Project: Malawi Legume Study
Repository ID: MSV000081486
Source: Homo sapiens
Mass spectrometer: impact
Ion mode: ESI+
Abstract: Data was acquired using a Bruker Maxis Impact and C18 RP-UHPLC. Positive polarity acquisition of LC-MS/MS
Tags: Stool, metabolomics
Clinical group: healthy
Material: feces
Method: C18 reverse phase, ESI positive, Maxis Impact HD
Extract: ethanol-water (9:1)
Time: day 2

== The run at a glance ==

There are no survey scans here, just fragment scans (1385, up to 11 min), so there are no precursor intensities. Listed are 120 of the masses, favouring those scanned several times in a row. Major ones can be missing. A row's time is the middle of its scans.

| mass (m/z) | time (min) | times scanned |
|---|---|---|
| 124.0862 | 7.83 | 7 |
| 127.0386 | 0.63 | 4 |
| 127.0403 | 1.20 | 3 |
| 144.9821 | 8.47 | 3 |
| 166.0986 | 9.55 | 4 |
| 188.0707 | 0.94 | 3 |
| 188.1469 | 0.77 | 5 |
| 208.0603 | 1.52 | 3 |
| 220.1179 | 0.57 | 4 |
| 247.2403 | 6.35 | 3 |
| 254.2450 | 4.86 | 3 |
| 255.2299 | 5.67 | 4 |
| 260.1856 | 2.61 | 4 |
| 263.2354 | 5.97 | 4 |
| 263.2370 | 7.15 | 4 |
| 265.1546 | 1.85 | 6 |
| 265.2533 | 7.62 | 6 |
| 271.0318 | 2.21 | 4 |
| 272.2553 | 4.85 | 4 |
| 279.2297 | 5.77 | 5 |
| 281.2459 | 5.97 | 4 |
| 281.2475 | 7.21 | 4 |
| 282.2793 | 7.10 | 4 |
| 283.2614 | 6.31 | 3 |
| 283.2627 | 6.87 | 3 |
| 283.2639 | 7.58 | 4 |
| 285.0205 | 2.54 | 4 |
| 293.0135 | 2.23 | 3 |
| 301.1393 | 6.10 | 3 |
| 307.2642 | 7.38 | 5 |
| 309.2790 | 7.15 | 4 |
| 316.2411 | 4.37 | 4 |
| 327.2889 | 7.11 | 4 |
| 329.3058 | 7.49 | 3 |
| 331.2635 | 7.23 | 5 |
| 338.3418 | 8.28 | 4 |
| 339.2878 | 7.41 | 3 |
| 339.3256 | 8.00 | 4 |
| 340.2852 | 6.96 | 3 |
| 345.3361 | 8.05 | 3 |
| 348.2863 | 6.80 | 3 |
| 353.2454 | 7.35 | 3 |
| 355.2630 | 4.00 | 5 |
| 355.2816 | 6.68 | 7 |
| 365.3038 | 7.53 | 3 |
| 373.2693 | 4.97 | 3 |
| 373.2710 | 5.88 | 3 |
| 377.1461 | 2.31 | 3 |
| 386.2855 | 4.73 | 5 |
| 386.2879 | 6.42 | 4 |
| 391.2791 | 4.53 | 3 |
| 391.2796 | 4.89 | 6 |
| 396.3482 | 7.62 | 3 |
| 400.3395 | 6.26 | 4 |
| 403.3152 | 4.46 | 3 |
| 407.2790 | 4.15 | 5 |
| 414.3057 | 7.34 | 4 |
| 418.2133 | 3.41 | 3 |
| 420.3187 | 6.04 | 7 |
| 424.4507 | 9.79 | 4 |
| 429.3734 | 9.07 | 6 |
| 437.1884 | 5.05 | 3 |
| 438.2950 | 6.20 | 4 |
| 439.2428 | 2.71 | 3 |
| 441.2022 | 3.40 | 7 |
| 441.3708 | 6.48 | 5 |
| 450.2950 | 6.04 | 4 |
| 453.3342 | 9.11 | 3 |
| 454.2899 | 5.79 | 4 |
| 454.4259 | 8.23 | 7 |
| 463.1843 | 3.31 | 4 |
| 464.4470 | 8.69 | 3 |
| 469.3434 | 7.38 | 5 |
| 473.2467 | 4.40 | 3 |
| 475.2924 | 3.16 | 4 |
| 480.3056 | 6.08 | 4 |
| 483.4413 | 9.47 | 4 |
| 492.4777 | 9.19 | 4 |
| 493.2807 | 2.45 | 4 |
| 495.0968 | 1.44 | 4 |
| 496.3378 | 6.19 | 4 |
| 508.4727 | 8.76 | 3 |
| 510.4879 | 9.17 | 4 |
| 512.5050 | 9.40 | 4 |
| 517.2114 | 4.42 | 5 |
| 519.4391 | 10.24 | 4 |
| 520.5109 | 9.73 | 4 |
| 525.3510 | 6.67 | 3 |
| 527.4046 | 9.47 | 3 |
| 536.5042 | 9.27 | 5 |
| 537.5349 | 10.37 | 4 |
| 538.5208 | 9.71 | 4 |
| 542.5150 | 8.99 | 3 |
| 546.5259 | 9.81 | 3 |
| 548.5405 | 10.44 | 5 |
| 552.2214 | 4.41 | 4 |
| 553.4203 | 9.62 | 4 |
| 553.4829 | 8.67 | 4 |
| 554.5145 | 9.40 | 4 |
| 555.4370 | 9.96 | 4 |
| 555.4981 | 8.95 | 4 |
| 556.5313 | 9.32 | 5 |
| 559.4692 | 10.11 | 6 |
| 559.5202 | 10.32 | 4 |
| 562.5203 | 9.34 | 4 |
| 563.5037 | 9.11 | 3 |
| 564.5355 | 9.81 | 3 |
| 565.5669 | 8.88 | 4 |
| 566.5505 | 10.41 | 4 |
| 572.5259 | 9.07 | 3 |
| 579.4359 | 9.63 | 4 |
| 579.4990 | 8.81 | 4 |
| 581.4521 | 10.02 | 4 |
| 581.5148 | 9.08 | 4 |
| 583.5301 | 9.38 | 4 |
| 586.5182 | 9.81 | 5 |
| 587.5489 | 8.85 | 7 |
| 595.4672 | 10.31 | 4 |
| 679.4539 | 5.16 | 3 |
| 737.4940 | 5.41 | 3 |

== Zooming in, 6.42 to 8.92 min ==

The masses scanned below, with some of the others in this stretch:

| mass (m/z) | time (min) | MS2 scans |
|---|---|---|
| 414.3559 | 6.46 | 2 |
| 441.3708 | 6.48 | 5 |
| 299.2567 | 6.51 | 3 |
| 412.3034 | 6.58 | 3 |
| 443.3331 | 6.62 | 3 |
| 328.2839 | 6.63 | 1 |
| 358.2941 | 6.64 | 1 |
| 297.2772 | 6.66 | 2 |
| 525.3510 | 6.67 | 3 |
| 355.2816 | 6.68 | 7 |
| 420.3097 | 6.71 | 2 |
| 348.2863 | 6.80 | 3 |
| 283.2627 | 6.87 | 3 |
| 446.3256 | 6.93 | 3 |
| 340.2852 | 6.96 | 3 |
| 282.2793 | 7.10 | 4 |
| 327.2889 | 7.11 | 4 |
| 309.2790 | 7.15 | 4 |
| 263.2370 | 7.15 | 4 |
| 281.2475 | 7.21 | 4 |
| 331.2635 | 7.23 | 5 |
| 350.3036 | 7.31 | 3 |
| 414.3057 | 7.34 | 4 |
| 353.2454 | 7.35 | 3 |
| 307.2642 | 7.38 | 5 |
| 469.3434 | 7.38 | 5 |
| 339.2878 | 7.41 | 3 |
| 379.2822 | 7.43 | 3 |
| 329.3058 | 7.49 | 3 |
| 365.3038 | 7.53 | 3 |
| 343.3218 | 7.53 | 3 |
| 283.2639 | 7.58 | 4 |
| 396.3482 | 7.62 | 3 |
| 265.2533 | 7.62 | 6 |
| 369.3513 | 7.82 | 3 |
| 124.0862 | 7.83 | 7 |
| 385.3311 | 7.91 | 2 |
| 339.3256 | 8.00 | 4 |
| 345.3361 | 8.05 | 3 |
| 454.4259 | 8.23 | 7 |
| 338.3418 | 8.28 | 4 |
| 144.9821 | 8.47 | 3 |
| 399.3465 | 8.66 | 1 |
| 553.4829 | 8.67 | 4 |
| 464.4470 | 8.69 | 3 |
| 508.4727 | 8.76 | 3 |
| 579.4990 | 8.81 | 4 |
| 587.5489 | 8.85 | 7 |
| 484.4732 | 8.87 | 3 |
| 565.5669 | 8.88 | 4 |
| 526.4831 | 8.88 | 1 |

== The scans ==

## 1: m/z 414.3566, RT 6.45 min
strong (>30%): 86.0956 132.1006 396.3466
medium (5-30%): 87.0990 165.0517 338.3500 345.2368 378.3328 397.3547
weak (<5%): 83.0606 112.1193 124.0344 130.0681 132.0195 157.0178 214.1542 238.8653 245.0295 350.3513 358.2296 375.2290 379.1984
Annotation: Composition C24H48NO4+; not identified further. Class: Carboxylic acids and derivatives.
Peaks:
86.0956 C5H12N+
132.1006 C6H14NO2+
378.3328 C24H44NO2+ (loss of 2 H2O)
396.3466 C24H46NO3+ (loss of H2O)

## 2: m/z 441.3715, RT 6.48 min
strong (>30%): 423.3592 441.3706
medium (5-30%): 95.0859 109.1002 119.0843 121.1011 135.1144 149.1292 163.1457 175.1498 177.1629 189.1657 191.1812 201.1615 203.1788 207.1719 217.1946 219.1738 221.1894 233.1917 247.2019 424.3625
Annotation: Composition C30H49O2+; not identified further. Class: Prenol lipids.
Peaks:
95.0859 C7H11+
109.1002 C8H13+
119.0843 C9H11+
121.1011 C9H13+
177.1629 C13H21+
203.1788 C15H23+
217.1946 C16H25+
219.1738 C15H23O+
221.1894 C15H25O+
423.3592 C30H47O+ (loss of H2O)
441.3706 C30H49O2+ (precursor)

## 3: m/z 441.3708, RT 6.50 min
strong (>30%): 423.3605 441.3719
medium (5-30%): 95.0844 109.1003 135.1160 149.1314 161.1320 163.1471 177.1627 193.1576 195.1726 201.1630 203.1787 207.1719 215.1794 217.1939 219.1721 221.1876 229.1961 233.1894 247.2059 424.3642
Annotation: Composition C30H49O2+; not identified further. Class: Prenol lipids.
Peaks:
95.0844 C7H11+
109.1003 C8H13+
135.1160 C10H15+
149.1314 C11H17+
161.1320 C12H17+
163.1471 C12H19+
177.1627 C13H21+
193.1576 C13H21O+
195.1726 C13H23O+
201.1630 C15H21+
203.1787 C15H23+
215.1794 C16H23+
217.1939 C16H25+
219.1721 C15H23O+
229.1961 C17H25+
233.1894 C16H25O+
247.2059 C17H27O+
423.3605 C30H47O+ (loss of H2O)
441.3719 C30H49O2+ (precursor)

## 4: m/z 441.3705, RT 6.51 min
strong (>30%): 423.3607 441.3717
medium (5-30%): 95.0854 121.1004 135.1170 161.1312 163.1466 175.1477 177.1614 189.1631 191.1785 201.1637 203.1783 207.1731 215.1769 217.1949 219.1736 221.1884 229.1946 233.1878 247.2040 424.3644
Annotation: Composition C30H49O2+; not identified further. Class: Prenol lipids.
Peaks:
95.0854 C7H11+
121.1004 C9H13+
135.1170 C10H15+
161.1312 C12H17+
163.1466 C12H19+
175.1477 C13H19+
189.1631 C14H21+
191.1785 C14H23+
201.1637 C15H21+
203.1783 C15H23+
207.1731 C14H23O+
217.1949 C16H25+
219.1736 C15H23O+
221.1884 C15H25O+
229.1946 C17H25+
233.1878 C16H25O+
247.2040 C17H27O+
423.3607 C30H47O+ (loss of H2O)
441.3717 C30H49O2+ (precursor)

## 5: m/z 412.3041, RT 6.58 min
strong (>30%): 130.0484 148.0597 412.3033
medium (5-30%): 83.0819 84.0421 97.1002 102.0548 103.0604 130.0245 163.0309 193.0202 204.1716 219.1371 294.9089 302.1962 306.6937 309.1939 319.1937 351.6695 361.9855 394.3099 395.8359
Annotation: Ion C23H42NO5+, likely [M+H]+ of C23H41NO5; structure open. Class: Carboxylic acids and derivatives.
Peaks:
97.1002 C7H13+
102.0548 C4H8NO2+
130.0484 C5H8NO3+
148.0597 C5H10NO4+
219.1371 C14H19O2+
302.1962 C15H28NO5+
412.3033 C23H42NO5+ (precursor)

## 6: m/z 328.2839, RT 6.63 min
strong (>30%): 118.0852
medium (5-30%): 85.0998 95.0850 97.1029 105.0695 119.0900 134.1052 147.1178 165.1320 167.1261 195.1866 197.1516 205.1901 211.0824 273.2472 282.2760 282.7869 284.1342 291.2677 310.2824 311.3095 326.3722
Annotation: Composition C19H38NO3+; not identified further. Class: Carboxylic acids and derivatives.
Peaks:
85.0998 C6H13+
95.0850 C7H11+
105.0695 C8H9+
118.0852 C5H12NO2+
147.1178 C11H15+
197.1516 C12H21O2+
Ranked candidates for C19H37NO3 [M+H]+:
Val-C14:0, CCCCCCCCCCCCCC(=O)NC(C(=O)O)C(C)C 14%
not listed 86%

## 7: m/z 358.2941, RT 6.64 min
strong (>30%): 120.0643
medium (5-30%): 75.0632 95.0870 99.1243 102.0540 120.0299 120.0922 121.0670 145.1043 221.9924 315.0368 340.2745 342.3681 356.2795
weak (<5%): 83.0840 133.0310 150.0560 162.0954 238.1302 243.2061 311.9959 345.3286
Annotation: Composition C20H40NO4+; not identified further. Class: Carboxylic acids and derivatives.
Peaks:
83.0840 C6H11+
102.0540 C4H8NO2+
120.0299 C3H6NO4+
120.0643 C4H10NO3+

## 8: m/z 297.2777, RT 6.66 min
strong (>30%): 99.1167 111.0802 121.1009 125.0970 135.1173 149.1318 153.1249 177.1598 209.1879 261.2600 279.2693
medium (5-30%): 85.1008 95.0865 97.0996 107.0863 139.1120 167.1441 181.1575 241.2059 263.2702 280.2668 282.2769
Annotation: Composition C19H37O2+; not identified further.
Peaks:
85.1008 C6H13+
95.0865 C7H11+
97.0996 C7H13+
99.1167 C7H15+
107.0863 C8H11+
111.0802 C7H11O+
121.1009 C9H13+
125.0970 C8H13O+
135.1173 C10H15+
139.1120 C9H15O+
149.1318 C11H17+
181.1575 C12H21O+
209.1879 C14H25O+ (loss of C5H12O)
279.2693 C19H35O+ (loss of H2O)

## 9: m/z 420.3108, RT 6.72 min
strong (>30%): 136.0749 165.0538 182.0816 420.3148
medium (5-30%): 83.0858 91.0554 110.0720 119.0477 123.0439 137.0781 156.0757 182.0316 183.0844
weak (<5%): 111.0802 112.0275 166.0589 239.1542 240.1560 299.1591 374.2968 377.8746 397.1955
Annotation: Level 3: C25H41NO4 | [M+H]+ | Tyr-C16:0 or isomer | CCCCCCCCCCCCCCCC(=O)NC(Cc1ccc(O)cc1)C(=O)O Branching and double-bond position are not determined by this spectrum. Class: Organic acids and derivatives > Carboxylic acids and derivatives.
Peaks:
83.0858 C6H11+
119.0477 C8H7O+
123.0439 C7H7O2+
136.0749 C8H10NO+
165.0538 C9H9O3+
182.0816 C9H12NO3+

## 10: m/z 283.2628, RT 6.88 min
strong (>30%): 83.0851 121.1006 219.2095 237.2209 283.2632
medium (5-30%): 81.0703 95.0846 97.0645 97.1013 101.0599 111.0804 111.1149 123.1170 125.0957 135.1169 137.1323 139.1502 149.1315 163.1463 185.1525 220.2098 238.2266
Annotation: Composition C18H35O2+; not identified further. Class: Fatty Acyls.
Peaks:
81.0703 C6H9+
83.0851 C6H11+
95.0846 C7H11+
97.0645 C6H9O+
97.1013 C7H13+
101.0599 C5H9O2+
111.0804 C7H11O+
121.1006 C9H13+
123.1170 C9H15+
125.0957 C8H13O+
135.1169 C10H15+
137.1323 C10H17+
149.1315 C11H17+
185.1525 C11H21O2+ (loss of C7H14)
219.2095 C16H27+
237.2209 C16H29O+ (loss of C2H6O)
283.2632 C18H35O2+ (precursor)

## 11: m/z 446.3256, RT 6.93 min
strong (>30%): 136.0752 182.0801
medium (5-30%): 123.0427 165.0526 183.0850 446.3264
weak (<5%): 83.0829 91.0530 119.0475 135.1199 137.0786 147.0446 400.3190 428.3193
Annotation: Composition C27H44NO4+; not identified further. Class: Carboxylic acids and derivatives.
Peaks:
123.0427 C7H7O2+
136.0752 C8H10NO+
182.0801 C9H12NO3+
446.3264 C27H44NO4+ (precursor)

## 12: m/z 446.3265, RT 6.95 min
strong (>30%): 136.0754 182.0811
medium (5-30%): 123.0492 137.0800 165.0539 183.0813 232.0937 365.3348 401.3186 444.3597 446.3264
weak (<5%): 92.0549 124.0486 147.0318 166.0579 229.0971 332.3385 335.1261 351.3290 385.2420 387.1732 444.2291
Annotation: Composition C27H44NO4+; not identified further. Class: Carboxylic acids and derivatives.
Peaks:
136.0754 C8H10NO+
165.0539 C9H9O3+
182.0811 C9H12NO3+
183.0813 C13H11O+
446.3264 C27H44NO4+ (precursor)

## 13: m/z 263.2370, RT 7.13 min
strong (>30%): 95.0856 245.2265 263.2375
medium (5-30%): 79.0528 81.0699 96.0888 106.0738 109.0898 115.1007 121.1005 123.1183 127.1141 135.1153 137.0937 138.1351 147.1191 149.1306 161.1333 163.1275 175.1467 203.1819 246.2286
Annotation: Composition C18H31O+; not identified further.
Peaks:
79.0528 C6H7+
81.0699 C6H9+
95.0856 C7H11+
121.1005 C9H13+
135.1153 C10H15+
161.1333 C12H17+
175.1467 C13H19+ (loss of C5H12O)
245.2265 C18H29+ (loss of H2O)
263.2375 C18H31O+ (precursor)

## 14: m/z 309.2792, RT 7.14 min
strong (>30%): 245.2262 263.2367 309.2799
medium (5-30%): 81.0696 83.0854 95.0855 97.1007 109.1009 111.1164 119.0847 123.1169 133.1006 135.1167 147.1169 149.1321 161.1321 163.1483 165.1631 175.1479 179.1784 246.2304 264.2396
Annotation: Composition C20H37O2+; not identified further. Class: Fatty Acyls.
Peaks:
81.0696 C6H9+
83.0854 C6H11+
95.0855 C7H11+
97.1007 C7H13+
109.1009 C8H13+
111.1164 C8H15+
119.0847 C9H11+
123.1169 C9H15+
133.1006 C10H13+
135.1167 C10H15+
147.1169 C11H15+
149.1321 C11H17+
161.1321 C12H17+
163.1483 C12H19+
165.1631 C12H21+
179.1784 C13H23+
245.2262 C18H29+
263.2367 C18H31O+ (loss of C2H6O)
309.2799 C20H37O2+ (precursor)

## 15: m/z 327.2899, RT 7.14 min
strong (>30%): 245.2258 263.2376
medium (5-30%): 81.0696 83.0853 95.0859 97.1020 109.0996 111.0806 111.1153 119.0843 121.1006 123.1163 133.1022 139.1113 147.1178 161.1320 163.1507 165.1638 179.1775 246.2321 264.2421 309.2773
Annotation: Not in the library, but it fragments like FA 18:2 ethyl ester offset by +18.0106 = +H2O. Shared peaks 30, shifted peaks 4. That gives C20H39O3+. Likely change: water added: a hydrated form, or a less dehydrated ion of the same compound. The scaffold is a hypothesis.
Peaks:
81.0696 C6H9+
83.0853 C6H11+
95.0859 C7H11+
97.1020 C7H13+
111.0806 C7H11O+
111.1153 C8H15+
119.0843 C9H11+
121.1006 C9H13+
123.1163 C9H15+
139.1113 C9H15O+
161.1320 C12H17+
165.1638 C12H21+
179.1775 C13H23+
245.2258 C18H29+
263.2376 C18H31O+
309.2773 C20H37O2+ (loss of H2O)

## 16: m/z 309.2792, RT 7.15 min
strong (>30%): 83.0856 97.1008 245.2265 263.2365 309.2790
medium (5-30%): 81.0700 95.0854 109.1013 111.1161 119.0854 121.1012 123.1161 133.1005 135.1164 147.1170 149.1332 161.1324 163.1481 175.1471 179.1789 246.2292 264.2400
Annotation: Composition C20H37O2+; not identified further. Class: Fatty Acyls.
Peaks:
81.0700 C6H9+
83.0856 C6H11+
95.0854 C7H11+
97.1008 C7H13+
109.1013 C8H13+
111.1161 C8H15+
119.0854 C9H11+
121.1012 C9H13+
123.1161 C9H15+
133.1005 C10H13+
135.1164 C10H15+
147.1170 C11H15+
149.1332 C11H17+
161.1324 C12H17+
163.1481 C12H19+
179.1789 C13H23+
245.2265 C18H29+
263.2365 C18H31O+ (loss of C2H6O)
309.2790 C20H37O2+ (precursor)

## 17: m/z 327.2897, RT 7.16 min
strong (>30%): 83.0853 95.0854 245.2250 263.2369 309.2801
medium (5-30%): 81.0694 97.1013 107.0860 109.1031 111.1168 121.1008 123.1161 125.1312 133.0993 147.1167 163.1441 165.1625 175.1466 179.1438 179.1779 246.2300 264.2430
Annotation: Level 3: related to FA 18:2 ethyl ester, with +H2O (+18.0106 Da). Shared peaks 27, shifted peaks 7. That gives C20H39O3+. Reads as water added: a hydrated form, or a less dehydrated ion of the same compound. The formula is firmer than the structure.
Peaks:
81.0694 C6H9+
83.0853 C6H11+
95.0854 C7H11+
97.1013 C7H13+
107.0860 C8H11+
111.1168 C8H15+
121.1008 C9H13+
123.1161 C9H15+
125.1312 C9H17+
147.1167 C11H15+
165.1625 C12H21+
175.1466 C13H19+
179.1438 C12H19O+
179.1779 C13H23+
245.2250 C18H29+
263.2369 C18H31O+
309.2801 C20H37O2+ (loss of H2O)

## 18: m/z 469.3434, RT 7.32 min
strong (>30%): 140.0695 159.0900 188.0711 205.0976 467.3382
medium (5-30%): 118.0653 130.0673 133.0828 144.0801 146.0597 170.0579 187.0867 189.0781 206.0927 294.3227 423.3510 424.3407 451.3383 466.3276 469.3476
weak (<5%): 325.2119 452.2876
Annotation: Ion C29H45N2O3+, likely [M+H]+ of C29H44N2O3; structure open. Class: Carboxylic acids and derivatives.
Peaks:
118.0653 C8H8N+
140.0695 C7H10NO2+
144.0801 C10H10N+
146.0597 C9H8NO+
159.0900 C10H11N2+
187.0867 C11H11N2O+
188.0711 C11H10NO2+
205.0976 C11H13N2O2+

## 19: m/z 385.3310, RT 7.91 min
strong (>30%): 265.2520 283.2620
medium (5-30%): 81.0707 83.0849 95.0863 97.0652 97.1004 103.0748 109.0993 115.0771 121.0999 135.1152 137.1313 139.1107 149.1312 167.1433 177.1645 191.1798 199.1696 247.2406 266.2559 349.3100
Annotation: Ion C23H45O4+, likely [M+H]+ of C23H44O4; structure open. Class: Fatty Acyls.
Peaks:
81.0707 C6H9+
83.0849 C6H11+
95.0863 C7H11+
97.0652 C6H9O+
97.1004 C7H13+
103.0748 C5H11O2+
121.0999 C9H13+
137.1313 C10H17+
139.1107 C9H15O+
149.1312 C11H17+
167.1433 C11H19O+
177.1645 C13H21+
191.1798 C14H23+
199.1696 C12H23O2+
265.2520 C18H33O+
283.2620 C18H35O2+
349.3100 C23H41O2+ (loss of 2 H2O)
Ranked candidates for C23H44O4 [M+H]+:
9-pentanoyloxyoctadecanoic acid, CCCCCCCCCC(CCCCCCCC(=O)O)OC(=O)CCCC 20%
12-pentanoyloxyoctadecanoic acid, CCCCCCC(CCCCCCCCCCC(=O)O)OC(=O)CCCC 8%
12-(3-methylbutanoyloxy)octadecanoic acid, CCCCCCC(CCCCCCCCCCC(=O)O)OC(=O)CC(C)C 5%
12-(oxan-2-yloxy)octadecanoic acid, CCCCCCC(CCCCCCCCCCC(=O)O)OC1CCCCO1 4%
not listed 63%

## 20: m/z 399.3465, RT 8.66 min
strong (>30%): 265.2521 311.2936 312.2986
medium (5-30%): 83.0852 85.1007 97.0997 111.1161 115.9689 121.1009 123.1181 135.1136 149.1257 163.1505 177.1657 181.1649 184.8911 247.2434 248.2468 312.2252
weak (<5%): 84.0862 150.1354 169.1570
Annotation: Composition C24H47O4+; not identified further. Class: Fatty Acyls.
Peaks:
83.0852 C6H11+
85.1007 C6H13+
97.0997 C7H13+
111.1161 C8H15+
121.1009 C9H13+
169.1570 C11H21O+
265.2521 C18H33O+
311.2936 C20H39O2+ (loss of C4H8O2)
Ranked candidates for C24H46O4 [M+H]+:
2,2-bis(hydroxymethyl)butyl (Z)-octadec-9-enoate, CCCCCCCCC=CCCCCCCCC(=O)OCC(CC)(CO)CO 14%
2-(2-ethenoxyethoxy)ethyl octadecanoate, C=COCCOCCOC(=O)CCCCCCCCCCCCCCCCC 9%
2-butanoyloxyethyl octadecanoate, CCCCCCCCCCCCCCCCCC(=O)OCCOC(=O)CCC 4%
not listed 73%

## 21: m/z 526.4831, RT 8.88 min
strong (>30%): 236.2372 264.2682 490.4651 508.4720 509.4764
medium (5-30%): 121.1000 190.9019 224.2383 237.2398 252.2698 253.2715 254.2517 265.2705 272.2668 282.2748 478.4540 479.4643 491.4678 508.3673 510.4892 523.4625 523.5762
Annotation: Composition C32H64NO4+; not identified further.
Peaks:
121.1000 C9H13+
224.2383 C15H30N+
236.2372 C16H30N+
252.2698 C17H34N+
264.2682 C18H34N+
508.4720 C32H62NO3+ (loss of H2O)

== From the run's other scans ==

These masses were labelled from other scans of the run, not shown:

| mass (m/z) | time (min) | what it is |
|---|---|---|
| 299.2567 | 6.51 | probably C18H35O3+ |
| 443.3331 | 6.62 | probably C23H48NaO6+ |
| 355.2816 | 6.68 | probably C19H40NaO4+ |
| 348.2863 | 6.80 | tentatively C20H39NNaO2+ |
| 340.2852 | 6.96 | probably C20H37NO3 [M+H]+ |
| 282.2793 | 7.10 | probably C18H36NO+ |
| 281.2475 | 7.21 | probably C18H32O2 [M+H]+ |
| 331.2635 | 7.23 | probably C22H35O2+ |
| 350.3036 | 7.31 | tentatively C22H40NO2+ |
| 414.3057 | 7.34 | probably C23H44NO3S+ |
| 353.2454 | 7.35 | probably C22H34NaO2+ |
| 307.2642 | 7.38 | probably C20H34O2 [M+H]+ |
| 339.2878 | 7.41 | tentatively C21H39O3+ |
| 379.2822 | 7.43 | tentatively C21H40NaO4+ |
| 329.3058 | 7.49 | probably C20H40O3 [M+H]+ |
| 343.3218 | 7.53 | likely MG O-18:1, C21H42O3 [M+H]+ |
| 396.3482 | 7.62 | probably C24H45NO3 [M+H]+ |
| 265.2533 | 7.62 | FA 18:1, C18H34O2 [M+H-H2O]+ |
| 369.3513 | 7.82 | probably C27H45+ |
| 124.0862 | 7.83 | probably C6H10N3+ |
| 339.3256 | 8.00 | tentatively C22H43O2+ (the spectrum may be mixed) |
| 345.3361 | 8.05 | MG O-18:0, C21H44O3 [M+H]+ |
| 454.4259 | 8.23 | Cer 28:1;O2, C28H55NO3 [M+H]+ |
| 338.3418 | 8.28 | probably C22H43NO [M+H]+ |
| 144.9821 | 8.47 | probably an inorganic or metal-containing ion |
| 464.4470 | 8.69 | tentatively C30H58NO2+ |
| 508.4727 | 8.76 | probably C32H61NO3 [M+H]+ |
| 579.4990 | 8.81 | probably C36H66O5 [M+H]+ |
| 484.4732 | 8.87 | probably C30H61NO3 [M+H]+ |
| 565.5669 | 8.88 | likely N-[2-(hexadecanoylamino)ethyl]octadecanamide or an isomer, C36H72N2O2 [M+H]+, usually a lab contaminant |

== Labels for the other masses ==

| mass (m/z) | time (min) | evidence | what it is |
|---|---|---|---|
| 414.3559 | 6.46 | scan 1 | C24H48NO4+ |
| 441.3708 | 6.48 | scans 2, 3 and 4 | C30H49O2+ |
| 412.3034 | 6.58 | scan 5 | probably C23H41NO5 [M+H]+ |
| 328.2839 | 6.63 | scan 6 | C19H38NO3+ |
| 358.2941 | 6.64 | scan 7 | C20H40NO4+ |
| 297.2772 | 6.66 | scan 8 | C19H37O2+ |
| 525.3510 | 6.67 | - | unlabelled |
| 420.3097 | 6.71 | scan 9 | tentatively Tyr-C16:0 or an isomer, C25H41NO4 [M+H]+ |
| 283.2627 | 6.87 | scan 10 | C18H35O2+ |
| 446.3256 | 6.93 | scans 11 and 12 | C27H44NO4+ |
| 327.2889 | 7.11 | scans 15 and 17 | C20H39O3+ |
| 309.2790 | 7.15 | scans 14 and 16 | C20H37O2+ |
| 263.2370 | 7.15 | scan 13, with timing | probably [M+H-H2O]+ of the molecule that gives 281.2475 (C18H32O2) |
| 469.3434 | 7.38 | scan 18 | probably C29H44N2O3 [M+H]+ |
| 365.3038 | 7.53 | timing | probably [M+Na]+ of the molecule that gives 343.3218 (likely MG O-18:1) |
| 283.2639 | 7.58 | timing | probably [M+H]+ of the molecule that gives 265.2533 (FA 18:1) |
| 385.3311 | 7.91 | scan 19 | probably C23H44O4 [M+H]+ |
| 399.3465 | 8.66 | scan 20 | C24H47O4+ |
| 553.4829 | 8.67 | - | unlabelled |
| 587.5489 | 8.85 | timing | probably [M+Na]+ of the molecule that gives 565.5669 (likely N-[2-(hexadecanoylamino)ethyl]octadecanamide or an isomer), usually a lab contaminant |
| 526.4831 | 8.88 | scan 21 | C32H64NO4+ |

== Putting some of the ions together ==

- At 7.21 min, 2 masses probably come from one molecule, C18H32O2: 281.2475 [M+H]+ and 263.2370 [M+H-H2O]+.
- At 7.53 min, 2 masses probably come from one molecule, likely MG O-18:1 (C21H42O3): 343.3218 [M+H]+ and 365.3038 [M+Na]+.
- At 7.62 min, 2 masses probably come from one molecule, FA 18:1 (C18H34O2): 265.2533 [M+H-H2O]+ and 283.2639 [M+H]+.
- At 8.88 min, 2 masses probably come from one molecule, likely N-[2-(hexadecanoylamino)ethyl]octadecanamide or an isomer (C36H72N2O2), usually a lab contaminant: 565.5669 [M+H]+ and 587.5489 [M+Na]+.